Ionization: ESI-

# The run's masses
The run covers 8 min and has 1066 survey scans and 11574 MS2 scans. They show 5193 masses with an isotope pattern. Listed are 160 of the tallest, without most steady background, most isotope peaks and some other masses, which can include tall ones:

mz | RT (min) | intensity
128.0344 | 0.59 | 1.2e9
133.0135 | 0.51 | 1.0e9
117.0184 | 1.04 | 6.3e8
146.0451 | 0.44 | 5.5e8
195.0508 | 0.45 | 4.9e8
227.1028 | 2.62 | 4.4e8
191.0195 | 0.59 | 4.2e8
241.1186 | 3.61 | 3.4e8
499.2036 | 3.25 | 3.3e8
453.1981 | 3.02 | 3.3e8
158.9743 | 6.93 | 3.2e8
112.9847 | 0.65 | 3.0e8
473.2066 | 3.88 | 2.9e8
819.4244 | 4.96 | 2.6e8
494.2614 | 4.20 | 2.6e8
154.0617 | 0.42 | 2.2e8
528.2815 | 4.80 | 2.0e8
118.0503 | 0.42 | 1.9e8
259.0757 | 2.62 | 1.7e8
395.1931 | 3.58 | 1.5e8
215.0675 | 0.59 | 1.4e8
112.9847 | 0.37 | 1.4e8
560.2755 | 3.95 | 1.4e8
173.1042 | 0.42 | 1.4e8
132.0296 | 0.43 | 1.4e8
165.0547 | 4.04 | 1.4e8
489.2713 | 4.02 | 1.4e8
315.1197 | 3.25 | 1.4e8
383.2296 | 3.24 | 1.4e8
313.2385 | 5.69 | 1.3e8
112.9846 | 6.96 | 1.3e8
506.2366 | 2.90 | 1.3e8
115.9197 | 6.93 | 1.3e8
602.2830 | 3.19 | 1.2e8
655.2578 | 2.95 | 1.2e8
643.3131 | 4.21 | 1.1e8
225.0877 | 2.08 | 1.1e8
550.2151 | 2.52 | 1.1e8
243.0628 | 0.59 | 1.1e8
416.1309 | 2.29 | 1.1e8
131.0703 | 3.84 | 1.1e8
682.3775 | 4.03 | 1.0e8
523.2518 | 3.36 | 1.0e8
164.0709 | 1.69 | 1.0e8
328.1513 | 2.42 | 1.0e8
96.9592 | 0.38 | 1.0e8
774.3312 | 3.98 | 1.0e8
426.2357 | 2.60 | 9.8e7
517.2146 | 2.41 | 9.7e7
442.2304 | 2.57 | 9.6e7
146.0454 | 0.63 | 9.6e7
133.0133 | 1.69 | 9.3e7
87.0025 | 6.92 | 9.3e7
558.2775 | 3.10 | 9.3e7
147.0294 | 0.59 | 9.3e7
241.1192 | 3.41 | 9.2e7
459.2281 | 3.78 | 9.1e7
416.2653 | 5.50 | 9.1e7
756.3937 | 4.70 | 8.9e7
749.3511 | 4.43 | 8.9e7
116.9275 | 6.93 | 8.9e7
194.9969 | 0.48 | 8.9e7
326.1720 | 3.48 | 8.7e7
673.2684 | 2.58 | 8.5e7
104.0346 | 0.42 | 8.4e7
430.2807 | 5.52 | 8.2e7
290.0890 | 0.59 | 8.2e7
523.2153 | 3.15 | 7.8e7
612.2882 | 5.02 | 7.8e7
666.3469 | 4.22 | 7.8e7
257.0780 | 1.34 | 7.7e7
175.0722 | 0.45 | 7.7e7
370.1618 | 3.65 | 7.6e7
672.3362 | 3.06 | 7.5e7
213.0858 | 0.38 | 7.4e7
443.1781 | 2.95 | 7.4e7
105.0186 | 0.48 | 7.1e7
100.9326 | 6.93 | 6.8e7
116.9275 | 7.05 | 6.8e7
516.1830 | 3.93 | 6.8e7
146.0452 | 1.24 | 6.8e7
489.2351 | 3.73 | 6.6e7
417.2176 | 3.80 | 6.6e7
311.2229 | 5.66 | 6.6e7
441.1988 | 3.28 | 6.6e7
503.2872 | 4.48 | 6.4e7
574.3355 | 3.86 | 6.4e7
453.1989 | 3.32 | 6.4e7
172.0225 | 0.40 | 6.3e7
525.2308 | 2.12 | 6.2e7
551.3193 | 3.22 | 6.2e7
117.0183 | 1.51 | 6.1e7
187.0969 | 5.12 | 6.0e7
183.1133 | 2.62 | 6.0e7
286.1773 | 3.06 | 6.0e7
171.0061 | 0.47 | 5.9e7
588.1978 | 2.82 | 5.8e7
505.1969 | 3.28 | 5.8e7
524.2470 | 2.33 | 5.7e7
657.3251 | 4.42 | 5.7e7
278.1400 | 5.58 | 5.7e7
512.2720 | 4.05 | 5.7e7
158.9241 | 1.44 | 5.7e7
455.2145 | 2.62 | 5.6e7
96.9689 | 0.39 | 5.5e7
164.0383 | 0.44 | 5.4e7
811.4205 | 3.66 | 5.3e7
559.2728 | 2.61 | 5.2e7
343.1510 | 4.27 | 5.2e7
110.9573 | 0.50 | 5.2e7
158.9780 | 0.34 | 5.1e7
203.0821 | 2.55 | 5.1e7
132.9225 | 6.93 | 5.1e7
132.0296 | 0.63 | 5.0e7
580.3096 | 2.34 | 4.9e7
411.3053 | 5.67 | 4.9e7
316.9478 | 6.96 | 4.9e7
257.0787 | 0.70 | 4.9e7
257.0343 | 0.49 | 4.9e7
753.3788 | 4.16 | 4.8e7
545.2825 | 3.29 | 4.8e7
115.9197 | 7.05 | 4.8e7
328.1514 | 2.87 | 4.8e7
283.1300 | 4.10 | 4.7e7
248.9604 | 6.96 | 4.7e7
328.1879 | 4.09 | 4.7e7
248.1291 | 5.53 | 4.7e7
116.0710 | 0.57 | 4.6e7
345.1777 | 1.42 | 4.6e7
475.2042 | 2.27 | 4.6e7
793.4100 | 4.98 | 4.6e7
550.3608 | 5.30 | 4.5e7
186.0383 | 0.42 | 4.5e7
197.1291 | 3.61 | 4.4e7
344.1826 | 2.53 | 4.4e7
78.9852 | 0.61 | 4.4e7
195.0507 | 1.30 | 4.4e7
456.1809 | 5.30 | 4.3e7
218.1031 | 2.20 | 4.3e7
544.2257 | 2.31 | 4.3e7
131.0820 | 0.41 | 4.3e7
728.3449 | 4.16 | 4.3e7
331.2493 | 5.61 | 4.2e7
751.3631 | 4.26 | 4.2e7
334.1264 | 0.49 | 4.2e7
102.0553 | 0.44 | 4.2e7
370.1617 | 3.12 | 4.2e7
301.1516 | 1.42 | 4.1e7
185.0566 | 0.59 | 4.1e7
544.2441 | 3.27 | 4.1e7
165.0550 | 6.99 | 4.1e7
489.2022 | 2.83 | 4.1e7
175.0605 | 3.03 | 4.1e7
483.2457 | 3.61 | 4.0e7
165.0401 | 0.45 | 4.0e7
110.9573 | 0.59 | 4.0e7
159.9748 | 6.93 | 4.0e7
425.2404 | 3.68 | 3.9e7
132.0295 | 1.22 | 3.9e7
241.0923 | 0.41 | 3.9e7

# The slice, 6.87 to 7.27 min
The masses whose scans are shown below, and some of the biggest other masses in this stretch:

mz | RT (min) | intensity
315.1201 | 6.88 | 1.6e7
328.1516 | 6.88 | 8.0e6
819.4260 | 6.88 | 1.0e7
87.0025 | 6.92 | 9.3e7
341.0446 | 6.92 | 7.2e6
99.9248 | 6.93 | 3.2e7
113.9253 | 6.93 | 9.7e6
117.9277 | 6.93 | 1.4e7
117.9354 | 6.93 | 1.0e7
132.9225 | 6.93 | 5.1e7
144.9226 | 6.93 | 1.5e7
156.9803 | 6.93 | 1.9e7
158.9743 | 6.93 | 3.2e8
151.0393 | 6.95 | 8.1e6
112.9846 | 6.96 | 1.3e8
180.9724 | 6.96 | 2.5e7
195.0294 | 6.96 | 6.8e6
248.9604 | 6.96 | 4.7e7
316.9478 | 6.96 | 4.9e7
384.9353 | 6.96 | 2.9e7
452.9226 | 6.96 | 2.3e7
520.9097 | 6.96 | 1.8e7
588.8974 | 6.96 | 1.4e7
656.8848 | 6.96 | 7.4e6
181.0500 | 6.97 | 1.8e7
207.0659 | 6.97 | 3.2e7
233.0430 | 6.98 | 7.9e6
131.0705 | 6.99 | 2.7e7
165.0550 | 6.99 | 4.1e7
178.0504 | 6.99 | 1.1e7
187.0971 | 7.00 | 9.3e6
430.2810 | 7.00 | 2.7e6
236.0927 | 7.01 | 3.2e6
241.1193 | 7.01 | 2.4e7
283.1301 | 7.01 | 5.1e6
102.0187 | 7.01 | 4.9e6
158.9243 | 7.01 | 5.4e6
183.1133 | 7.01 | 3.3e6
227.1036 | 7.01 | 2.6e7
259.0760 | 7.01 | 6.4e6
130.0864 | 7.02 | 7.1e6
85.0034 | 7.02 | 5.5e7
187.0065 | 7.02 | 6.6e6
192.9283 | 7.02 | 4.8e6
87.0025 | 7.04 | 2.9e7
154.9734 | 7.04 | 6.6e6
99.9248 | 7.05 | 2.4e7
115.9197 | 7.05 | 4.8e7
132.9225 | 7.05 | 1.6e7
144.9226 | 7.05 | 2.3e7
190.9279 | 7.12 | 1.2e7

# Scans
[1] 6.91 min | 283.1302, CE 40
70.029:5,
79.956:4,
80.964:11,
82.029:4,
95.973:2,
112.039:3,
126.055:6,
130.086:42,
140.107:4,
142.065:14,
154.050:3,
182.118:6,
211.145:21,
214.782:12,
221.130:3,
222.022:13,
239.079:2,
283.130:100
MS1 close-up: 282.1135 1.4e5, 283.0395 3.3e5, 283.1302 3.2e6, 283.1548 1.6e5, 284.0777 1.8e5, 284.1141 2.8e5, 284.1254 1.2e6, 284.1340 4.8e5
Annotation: Ion formula probably C13H19N2O5-. (p = 0.51).
Peak assignments: m/z 283.130 C13H19N2O5- precursor; m/z 182.118 C10H16NO2- loss of C3H3NO3; m/z 154.050 C7H8NO3- loss of C6H11NO2; m/z 142.065 C10H8N-; m/z 140.107 C8H14NO- loss of C5H5NO4; m/z 130.086 C6H12NO2- loss of C7H7NO3; m/z 126.055 C6H8NO2- loss of C7H11NO3; m/z 112.039 C5H6NO2- loss of C8H13NO3; m/z 82.029 C4H4NO-; m/z 70.029 C3H4NO-

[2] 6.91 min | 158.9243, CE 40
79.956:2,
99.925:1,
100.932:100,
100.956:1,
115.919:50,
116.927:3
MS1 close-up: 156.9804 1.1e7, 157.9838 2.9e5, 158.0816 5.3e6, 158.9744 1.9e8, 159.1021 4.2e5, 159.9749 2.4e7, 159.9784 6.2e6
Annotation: Likely inorganic or metal-containing ion. (p = 0.80) The spectrum may be mixed.

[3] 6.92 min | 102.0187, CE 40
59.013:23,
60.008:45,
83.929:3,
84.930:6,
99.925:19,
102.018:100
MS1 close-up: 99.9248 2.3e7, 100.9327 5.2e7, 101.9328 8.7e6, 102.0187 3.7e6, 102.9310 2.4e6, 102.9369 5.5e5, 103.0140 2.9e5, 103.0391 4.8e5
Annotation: Ion formula probably C3H4NO3-. (p = 0.83) The spectrum may be mixed.
Peak assignments: m/z 102.018 C3H4NO3- precursor; m/z 60.008 CH2NO2- loss of C2H2O; m/z 59.013 C2H3O2- loss of HNCO

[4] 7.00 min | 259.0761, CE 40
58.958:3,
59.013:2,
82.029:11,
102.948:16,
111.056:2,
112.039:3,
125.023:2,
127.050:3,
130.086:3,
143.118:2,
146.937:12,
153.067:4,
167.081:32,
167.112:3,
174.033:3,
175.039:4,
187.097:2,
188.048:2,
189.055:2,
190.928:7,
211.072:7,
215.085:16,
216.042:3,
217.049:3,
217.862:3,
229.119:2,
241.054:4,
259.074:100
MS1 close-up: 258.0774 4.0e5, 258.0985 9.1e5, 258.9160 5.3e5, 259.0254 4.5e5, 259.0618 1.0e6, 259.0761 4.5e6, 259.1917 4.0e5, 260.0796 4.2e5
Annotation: Composition C10H15N2O4S-; not identified further. (p = 0.99). Likely class: Carboxylic acids and derivatives.
Peak assignments: m/z 259.074 C10H15N2O4S- precursor; m/z 215.085 C9H15N2O2S- loss of CO2; m/z 211.072 C9H11N2O4- loss of CH4S; m/z 187.097 C9H15O4- loss of CN2S; m/z 175.039 C10H7O3-; m/z 167.081 C8H11N2O2- loss of C2H4O2S; m/z 153.067 C7H9N2O2- loss of C3H6O2S; m/z 143.118 C7H15N2O- loss of C3O3S; m/z 130.086 C6H12NO2- loss of C4H3NO2S; m/z 127.050 C5H7N2O2- loss of C5H8O2S; m/z 125.023 C6H5O3- loss of C4H10N2OS; m/z 112.039 C5H6NO2- loss of C5H9NO2S; m/z 111.056 C5H7N2O- loss of C5H8O3S; m/z 82.029 C4H4NO- loss of C6H11NO3S; m/z 59.013 C2H3O2-

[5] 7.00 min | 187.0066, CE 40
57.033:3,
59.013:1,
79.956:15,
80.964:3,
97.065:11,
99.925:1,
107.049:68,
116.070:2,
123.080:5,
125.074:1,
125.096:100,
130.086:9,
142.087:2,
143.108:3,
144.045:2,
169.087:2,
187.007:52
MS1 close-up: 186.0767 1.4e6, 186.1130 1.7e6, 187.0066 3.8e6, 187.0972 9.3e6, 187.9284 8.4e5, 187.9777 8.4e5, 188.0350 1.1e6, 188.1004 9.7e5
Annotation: Likely formula C7H8O4S ([M-H]-, ion C7H7O4S-). The spectrum may be mixed.

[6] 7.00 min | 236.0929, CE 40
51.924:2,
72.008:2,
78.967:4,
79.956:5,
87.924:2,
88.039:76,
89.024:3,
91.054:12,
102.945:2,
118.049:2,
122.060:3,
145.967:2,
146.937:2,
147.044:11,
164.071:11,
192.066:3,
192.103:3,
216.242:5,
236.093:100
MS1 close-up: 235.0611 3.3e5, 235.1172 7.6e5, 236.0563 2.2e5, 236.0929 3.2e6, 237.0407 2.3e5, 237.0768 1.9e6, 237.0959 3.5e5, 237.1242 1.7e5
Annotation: Formula C12H15NO4, ion [M-H]-. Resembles N-lactoyl-phenylalanine (CC(O)C(=O)NC(Cc1ccccc1)C(=O)O) but not peak for peak; possibly an isomer. Class: Carboxylic acids and derivatives.
Peak assignments: m/z 236.093 C12H14NO4- precursor; m/z 164.071 C9H10NO2- loss of C3H4O2; m/z 147.044 C9H7O2- loss of C3H7NO2; m/z 91.054 C7H7- loss of C5H7NO4; m/z 88.039 C3H6NO2- loss of C9H8O2

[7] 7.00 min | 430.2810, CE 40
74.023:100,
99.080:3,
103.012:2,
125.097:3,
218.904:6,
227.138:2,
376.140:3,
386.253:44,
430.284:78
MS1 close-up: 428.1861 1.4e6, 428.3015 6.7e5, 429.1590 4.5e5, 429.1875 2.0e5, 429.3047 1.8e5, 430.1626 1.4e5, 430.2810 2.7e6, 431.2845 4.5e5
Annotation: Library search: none. Ranked ion formulas (unconfirmed): C22H40NO7- 0.76. The first would be C22H41NO7 as [M-H]-. If C22H40NO7-: assigned product ions: 386.253 C20H36NO6-, 74.023 C2H4NO2-.

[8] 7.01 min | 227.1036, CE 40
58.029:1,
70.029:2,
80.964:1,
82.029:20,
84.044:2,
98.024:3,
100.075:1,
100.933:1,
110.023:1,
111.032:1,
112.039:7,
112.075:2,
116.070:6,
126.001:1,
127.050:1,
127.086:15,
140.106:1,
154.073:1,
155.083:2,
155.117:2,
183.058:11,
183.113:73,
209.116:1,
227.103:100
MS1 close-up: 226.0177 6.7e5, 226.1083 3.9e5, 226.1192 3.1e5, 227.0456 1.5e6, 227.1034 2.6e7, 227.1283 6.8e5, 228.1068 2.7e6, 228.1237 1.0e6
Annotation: [M-H]- of C10H16N2O4; probably Pyroglutamylvaline, CC(C)C(NC(=O)C1CCC(=O)N1)C(=O)O or a near isomer. (p = 0.76). Likely class: Carboxylic acids and derivatives.
Peak assignments: m/z 227.103 C10H15N2O4- precursor; m/z 183.113 C9H15N2O2- loss of CO2; m/z 127.086 C6H11N2O- loss of C4H4O3; m/z 116.070 C5H10NO2- loss of C5H5NO2; m/z 112.039 C5H6NO2- loss of C5H9NO2; m/z 82.029 C4H4NO- loss of C6H11NO3

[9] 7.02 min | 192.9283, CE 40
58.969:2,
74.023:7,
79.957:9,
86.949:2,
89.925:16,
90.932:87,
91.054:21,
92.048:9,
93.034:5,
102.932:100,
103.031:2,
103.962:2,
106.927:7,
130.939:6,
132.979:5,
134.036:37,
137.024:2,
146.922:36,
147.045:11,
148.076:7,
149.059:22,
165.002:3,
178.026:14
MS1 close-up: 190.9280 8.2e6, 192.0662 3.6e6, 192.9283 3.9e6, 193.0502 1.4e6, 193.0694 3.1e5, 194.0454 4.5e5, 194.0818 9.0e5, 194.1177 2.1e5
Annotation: Likely inorganic or metal-containing ion. (p = 0.80)

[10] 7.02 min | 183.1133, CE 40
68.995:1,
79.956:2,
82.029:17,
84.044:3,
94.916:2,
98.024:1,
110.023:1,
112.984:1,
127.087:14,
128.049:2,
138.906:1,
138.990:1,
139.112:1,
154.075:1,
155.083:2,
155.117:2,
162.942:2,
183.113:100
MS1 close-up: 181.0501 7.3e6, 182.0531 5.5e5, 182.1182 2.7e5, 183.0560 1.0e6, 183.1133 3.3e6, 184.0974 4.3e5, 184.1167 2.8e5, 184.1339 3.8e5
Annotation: Composition C9H15N2O2-; not identified further. (p = 1.00). Likely class: Carboxylic acids and derivatives. May be an in-source fragment.
Peak assignments: m/z 183.113 C9H15N2O2- precursor; m/z 155.117 C8H15N2O- loss of CO; m/z 127.087 C6H11N2O- loss of C3H4O; m/z 110.023 C5H4NO2- loss of C4H11N; m/z 98.024 C4H4NO2- loss of C5H11N; m/z 84.044 C4H6NO- loss of C5H9NO; m/z 82.029 C4H4NO- loss of C5H11NO

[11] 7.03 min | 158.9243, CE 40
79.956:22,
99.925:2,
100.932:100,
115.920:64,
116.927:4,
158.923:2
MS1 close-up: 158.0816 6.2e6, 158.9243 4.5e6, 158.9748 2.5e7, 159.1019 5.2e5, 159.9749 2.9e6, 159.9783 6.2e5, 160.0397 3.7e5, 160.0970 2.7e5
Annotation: Likely inorganic or metal-containing ion. (p = 0.80) The spectrum may be mixed.

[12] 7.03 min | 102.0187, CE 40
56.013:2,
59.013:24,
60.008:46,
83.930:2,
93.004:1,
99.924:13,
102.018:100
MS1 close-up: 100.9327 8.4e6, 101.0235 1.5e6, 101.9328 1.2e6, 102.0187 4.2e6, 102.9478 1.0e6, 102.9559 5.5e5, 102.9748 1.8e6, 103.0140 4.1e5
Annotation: Ion formula probably C3H4NO3-. (p = 0.83).
Peak assignments: m/z 102.018 C3H4NO3- precursor; m/z 60.008 CH2NO2- loss of C2H2O; m/z 59.013 C2H3O2- loss of HNCO

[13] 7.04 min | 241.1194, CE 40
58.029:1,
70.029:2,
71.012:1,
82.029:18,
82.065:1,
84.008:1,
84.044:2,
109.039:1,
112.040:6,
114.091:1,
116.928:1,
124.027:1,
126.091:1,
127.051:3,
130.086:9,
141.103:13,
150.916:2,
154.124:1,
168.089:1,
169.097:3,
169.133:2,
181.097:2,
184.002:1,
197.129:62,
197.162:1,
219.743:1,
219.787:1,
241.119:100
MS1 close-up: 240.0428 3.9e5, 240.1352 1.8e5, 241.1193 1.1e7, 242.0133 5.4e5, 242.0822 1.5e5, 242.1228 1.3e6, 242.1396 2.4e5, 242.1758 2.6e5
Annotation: Likely formula C11H18N2O4 ([M-H]-, ion C11H17N2O4-). (p = 0.98). Likely class: Carboxylic acids and derivatives.
Peak assignments: m/z 241.119 C11H17N2O4- precursor; m/z 197.129 C10H17N2O2- loss of CO2; m/z 169.097 C8H13N2O2- loss of C3H4O2; m/z 141.103 C7H13N2O- loss of C4H4O3; m/z 130.086 C6H12NO2- loss of C5H5NO2; m/z 127.051 C5H7N2O2- loss of C6H10O2; m/z 112.040 C5H6NO2- loss of C6H11NO2; m/z 82.029 C4H4NO- loss of C7H13NO3
Ranked candidates for C11H18N2O4 [M-H]-: Pyroglutamylleucine, CC(C)CC(NC(=O)C1CCC(=O)N1)C(=O)O (0.41); PyroglutamylIsoleucine, CCC(C)C(NC(=O)C1CCC(=O)N1)C(=O)O (0.28); 2-[(5-oxopyrrolidine-2-carbonyl)amino]hexanoic acid, CCCCC(NC(=O)C1CCC(=O)N1)C(=O)O (0.05); other (0.26)

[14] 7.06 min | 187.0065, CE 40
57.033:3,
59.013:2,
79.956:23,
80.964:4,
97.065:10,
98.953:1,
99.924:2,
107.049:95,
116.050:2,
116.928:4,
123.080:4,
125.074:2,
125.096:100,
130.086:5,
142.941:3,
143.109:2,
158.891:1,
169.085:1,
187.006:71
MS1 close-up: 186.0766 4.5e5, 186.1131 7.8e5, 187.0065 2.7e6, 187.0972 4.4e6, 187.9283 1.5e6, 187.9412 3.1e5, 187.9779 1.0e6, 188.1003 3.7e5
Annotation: Likely formula C7H8O4S ([M-H]-, ion C7H7O4S-). (p = 1.00) Likely class: Organic sulfuric acids and derivatives. The spectrum may be mixed.
Peak assignments: m/z 187.006 C7H7O4S- precursor; m/z 107.049 C7H7O- loss of SO3; m/z 80.964 HO3S- loss of C7H6O
Ranked candidates for C7H8O4S [M-H]-: o-cresol sulfate, Cc1ccccc1OS(=O)(=O)O (0.10); p-Cresol sulfate, Cc1ccc(OS(=O)(=O)O)cc1 (0.09); (3-methylphenyl) hydrogen sulfate, Cc1cccc(OS(=O)(=O)O)c1 (0.04); other (0.77)

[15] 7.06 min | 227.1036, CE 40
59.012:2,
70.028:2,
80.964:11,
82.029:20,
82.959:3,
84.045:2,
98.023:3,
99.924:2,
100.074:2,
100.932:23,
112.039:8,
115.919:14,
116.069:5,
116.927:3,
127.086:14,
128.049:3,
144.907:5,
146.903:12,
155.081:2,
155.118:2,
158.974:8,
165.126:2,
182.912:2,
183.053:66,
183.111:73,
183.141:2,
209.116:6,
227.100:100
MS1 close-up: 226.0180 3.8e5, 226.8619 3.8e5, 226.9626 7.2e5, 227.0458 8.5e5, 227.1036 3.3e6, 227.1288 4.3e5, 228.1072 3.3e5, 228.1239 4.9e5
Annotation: Ion formula probably C10H15N2O4-. The call may need more than this one scan. (p = 0.76).
Peak assignments: m/z 227.100 C10H15N2O4- precursor; m/z 183.111 C9H15N2O2- loss of CO2; m/z 128.049 C9H6N-; m/z 127.086 C6H11N2O- loss of C4H4O3; m/z 112.039 C5H6NO2- loss of C5H9NO2; m/z 82.029 C4H4NO- loss of C6H11NO3
Ranked candidates for C10H16N2O4 [M-H]-: Pyroglutamylvaline, CC(C)C(NC(=O)C1CCC(=O)N1)C(=O)O (0.54); 2-[(5-oxopyrrolidine-2-carbonyl)amino]pentanoic acid, CCCC(NC(=O)C1CCC(=O)N1)C(=O)O (0.03); other (0.43)

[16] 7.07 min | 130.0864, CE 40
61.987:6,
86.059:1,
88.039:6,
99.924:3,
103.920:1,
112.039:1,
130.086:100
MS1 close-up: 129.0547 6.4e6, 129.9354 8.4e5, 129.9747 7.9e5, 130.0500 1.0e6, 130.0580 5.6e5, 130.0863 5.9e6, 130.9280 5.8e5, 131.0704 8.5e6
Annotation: Composition C6H12NO2-; not identified further.

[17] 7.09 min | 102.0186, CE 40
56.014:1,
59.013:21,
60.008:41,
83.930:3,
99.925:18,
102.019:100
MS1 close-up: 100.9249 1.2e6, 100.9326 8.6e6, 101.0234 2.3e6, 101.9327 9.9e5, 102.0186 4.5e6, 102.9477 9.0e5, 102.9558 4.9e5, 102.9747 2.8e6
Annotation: Ion formula probably C3H4NO3-. (p = 0.83).
Peak assignments: m/z 102.019 C3H4NO3- precursor; m/z 60.008 CH2NO2- loss of C2H2O; m/z 59.013 C2H3O2- loss of HNCO

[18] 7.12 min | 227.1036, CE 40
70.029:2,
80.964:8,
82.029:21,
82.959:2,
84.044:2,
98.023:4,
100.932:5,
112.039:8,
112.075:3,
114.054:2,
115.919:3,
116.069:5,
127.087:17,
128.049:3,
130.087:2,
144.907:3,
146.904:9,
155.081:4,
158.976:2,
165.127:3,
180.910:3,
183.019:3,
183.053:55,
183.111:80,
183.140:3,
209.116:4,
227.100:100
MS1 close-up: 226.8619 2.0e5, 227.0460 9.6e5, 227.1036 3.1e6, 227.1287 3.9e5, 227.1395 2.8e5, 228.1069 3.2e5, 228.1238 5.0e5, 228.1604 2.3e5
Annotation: [M-H]- of C10H16N2O4; probably Pyroglutamylvaline, CC(C)C(NC(=O)C1CCC(=O)N1)C(=O)O or a near isomer. (p = 0.75). Likely class: Carboxylic acids and derivatives.
Peak assignments: m/z 227.100 C10H15N2O4- precursor; m/z 183.111 C9H15N2O2- loss of CO2; m/z 155.081 C7H11N2O2- loss of C3H4O2; m/z 127.087 C6H11N2O- loss of C4H4O3; m/z 112.039 C5H6NO2- loss of C5H9NO2; m/z 98.023 C4H4NO2- loss of C6H11NO2; m/z 82.029 C4H4NO- loss of C6H11NO3

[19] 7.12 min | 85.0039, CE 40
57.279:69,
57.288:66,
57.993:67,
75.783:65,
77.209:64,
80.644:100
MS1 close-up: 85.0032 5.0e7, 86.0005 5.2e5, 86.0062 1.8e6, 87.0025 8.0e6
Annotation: Composition C2HN2O2-; not identified further. A better scan would help confirm this. Some main peaks are unassigned, so the spectrum may be mixed.

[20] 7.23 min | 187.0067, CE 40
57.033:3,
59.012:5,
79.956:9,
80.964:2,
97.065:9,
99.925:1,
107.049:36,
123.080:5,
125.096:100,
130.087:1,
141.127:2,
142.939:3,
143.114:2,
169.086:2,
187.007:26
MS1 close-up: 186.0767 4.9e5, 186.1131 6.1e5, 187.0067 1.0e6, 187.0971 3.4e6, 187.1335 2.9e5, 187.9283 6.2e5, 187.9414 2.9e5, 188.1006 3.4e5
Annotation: Likely formula C7H8O4S ([M-H]-, ion C7H7O4S-). The spectrum may be mixed.

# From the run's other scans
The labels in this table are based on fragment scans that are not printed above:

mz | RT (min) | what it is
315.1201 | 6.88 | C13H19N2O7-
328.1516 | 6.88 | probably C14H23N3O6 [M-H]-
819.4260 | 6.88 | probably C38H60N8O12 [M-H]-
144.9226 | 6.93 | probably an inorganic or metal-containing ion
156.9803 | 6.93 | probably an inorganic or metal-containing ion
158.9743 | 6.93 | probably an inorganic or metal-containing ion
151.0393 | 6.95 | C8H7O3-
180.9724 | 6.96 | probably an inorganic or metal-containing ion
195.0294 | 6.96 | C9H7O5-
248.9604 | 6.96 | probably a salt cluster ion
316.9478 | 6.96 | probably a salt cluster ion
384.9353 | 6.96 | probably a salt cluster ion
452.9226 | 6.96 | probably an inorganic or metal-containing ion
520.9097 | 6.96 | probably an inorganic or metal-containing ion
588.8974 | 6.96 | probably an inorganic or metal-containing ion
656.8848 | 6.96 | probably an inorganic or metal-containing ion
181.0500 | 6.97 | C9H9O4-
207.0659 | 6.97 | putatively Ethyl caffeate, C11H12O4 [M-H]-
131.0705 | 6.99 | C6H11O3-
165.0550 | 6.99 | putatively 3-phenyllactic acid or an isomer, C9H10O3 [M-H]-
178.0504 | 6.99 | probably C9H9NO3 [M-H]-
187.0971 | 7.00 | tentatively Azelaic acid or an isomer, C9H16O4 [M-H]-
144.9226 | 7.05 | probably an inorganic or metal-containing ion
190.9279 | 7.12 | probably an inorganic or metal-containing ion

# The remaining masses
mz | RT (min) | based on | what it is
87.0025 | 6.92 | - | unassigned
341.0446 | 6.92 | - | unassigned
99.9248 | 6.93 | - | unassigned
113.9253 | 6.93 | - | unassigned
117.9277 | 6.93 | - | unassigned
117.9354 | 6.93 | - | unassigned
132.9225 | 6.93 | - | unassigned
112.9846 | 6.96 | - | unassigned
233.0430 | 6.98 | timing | probably [M-H+HCOONa]- of the molecule that gives 165.0550 (putatively 3-phenyllactic acid or an isomer)
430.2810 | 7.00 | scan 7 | unassigned
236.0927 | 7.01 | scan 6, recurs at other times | tentatively N-lactoyl-phenylalanine or an isomer, C12H15NO4 [M-H]- (perhaps background, or a peak's tail)
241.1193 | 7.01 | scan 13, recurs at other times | probably C11H18N2O4 [M-H]- (perhaps background, or a peak's tail)
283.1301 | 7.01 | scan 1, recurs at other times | tentatively C13H19N2O5- (perhaps background, or a peak's tail)
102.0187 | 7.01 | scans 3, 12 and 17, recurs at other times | tentatively C3H4NO3- (the spectrum may be mixed) (perhaps background, or a peak's tail)
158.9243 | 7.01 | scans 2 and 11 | probably an inorganic or metal-containing ion
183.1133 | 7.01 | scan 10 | C9H15N2O2-
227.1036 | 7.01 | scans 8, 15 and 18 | likely Pyroglutamylvaline or an isomer, C10H16N2O4 [M-H]-
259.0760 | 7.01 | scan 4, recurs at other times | C10H15N2O4S- (perhaps background, or a peak's tail)
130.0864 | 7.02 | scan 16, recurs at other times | probably C6H12NO2- (perhaps background, or a peak's tail)
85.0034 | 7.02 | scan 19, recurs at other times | probably C2HN2O2- (the spectrum may be mixed) (perhaps background, or a peak's tail)
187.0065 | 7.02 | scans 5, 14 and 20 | probably C7H8O4S [M-H]- (the spectrum may be mixed)
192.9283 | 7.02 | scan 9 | probably an inorganic or metal-containing ion
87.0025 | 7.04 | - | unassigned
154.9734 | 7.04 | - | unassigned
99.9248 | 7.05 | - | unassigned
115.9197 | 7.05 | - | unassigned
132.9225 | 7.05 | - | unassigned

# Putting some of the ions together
- At 6.99 min, 2 masses probably come from one molecule, putatively 3-phenyllactic acid or an isomer (C9H10O3): 165.0550 [M-H]- and 233.0430 [M-H+HCOONa]-.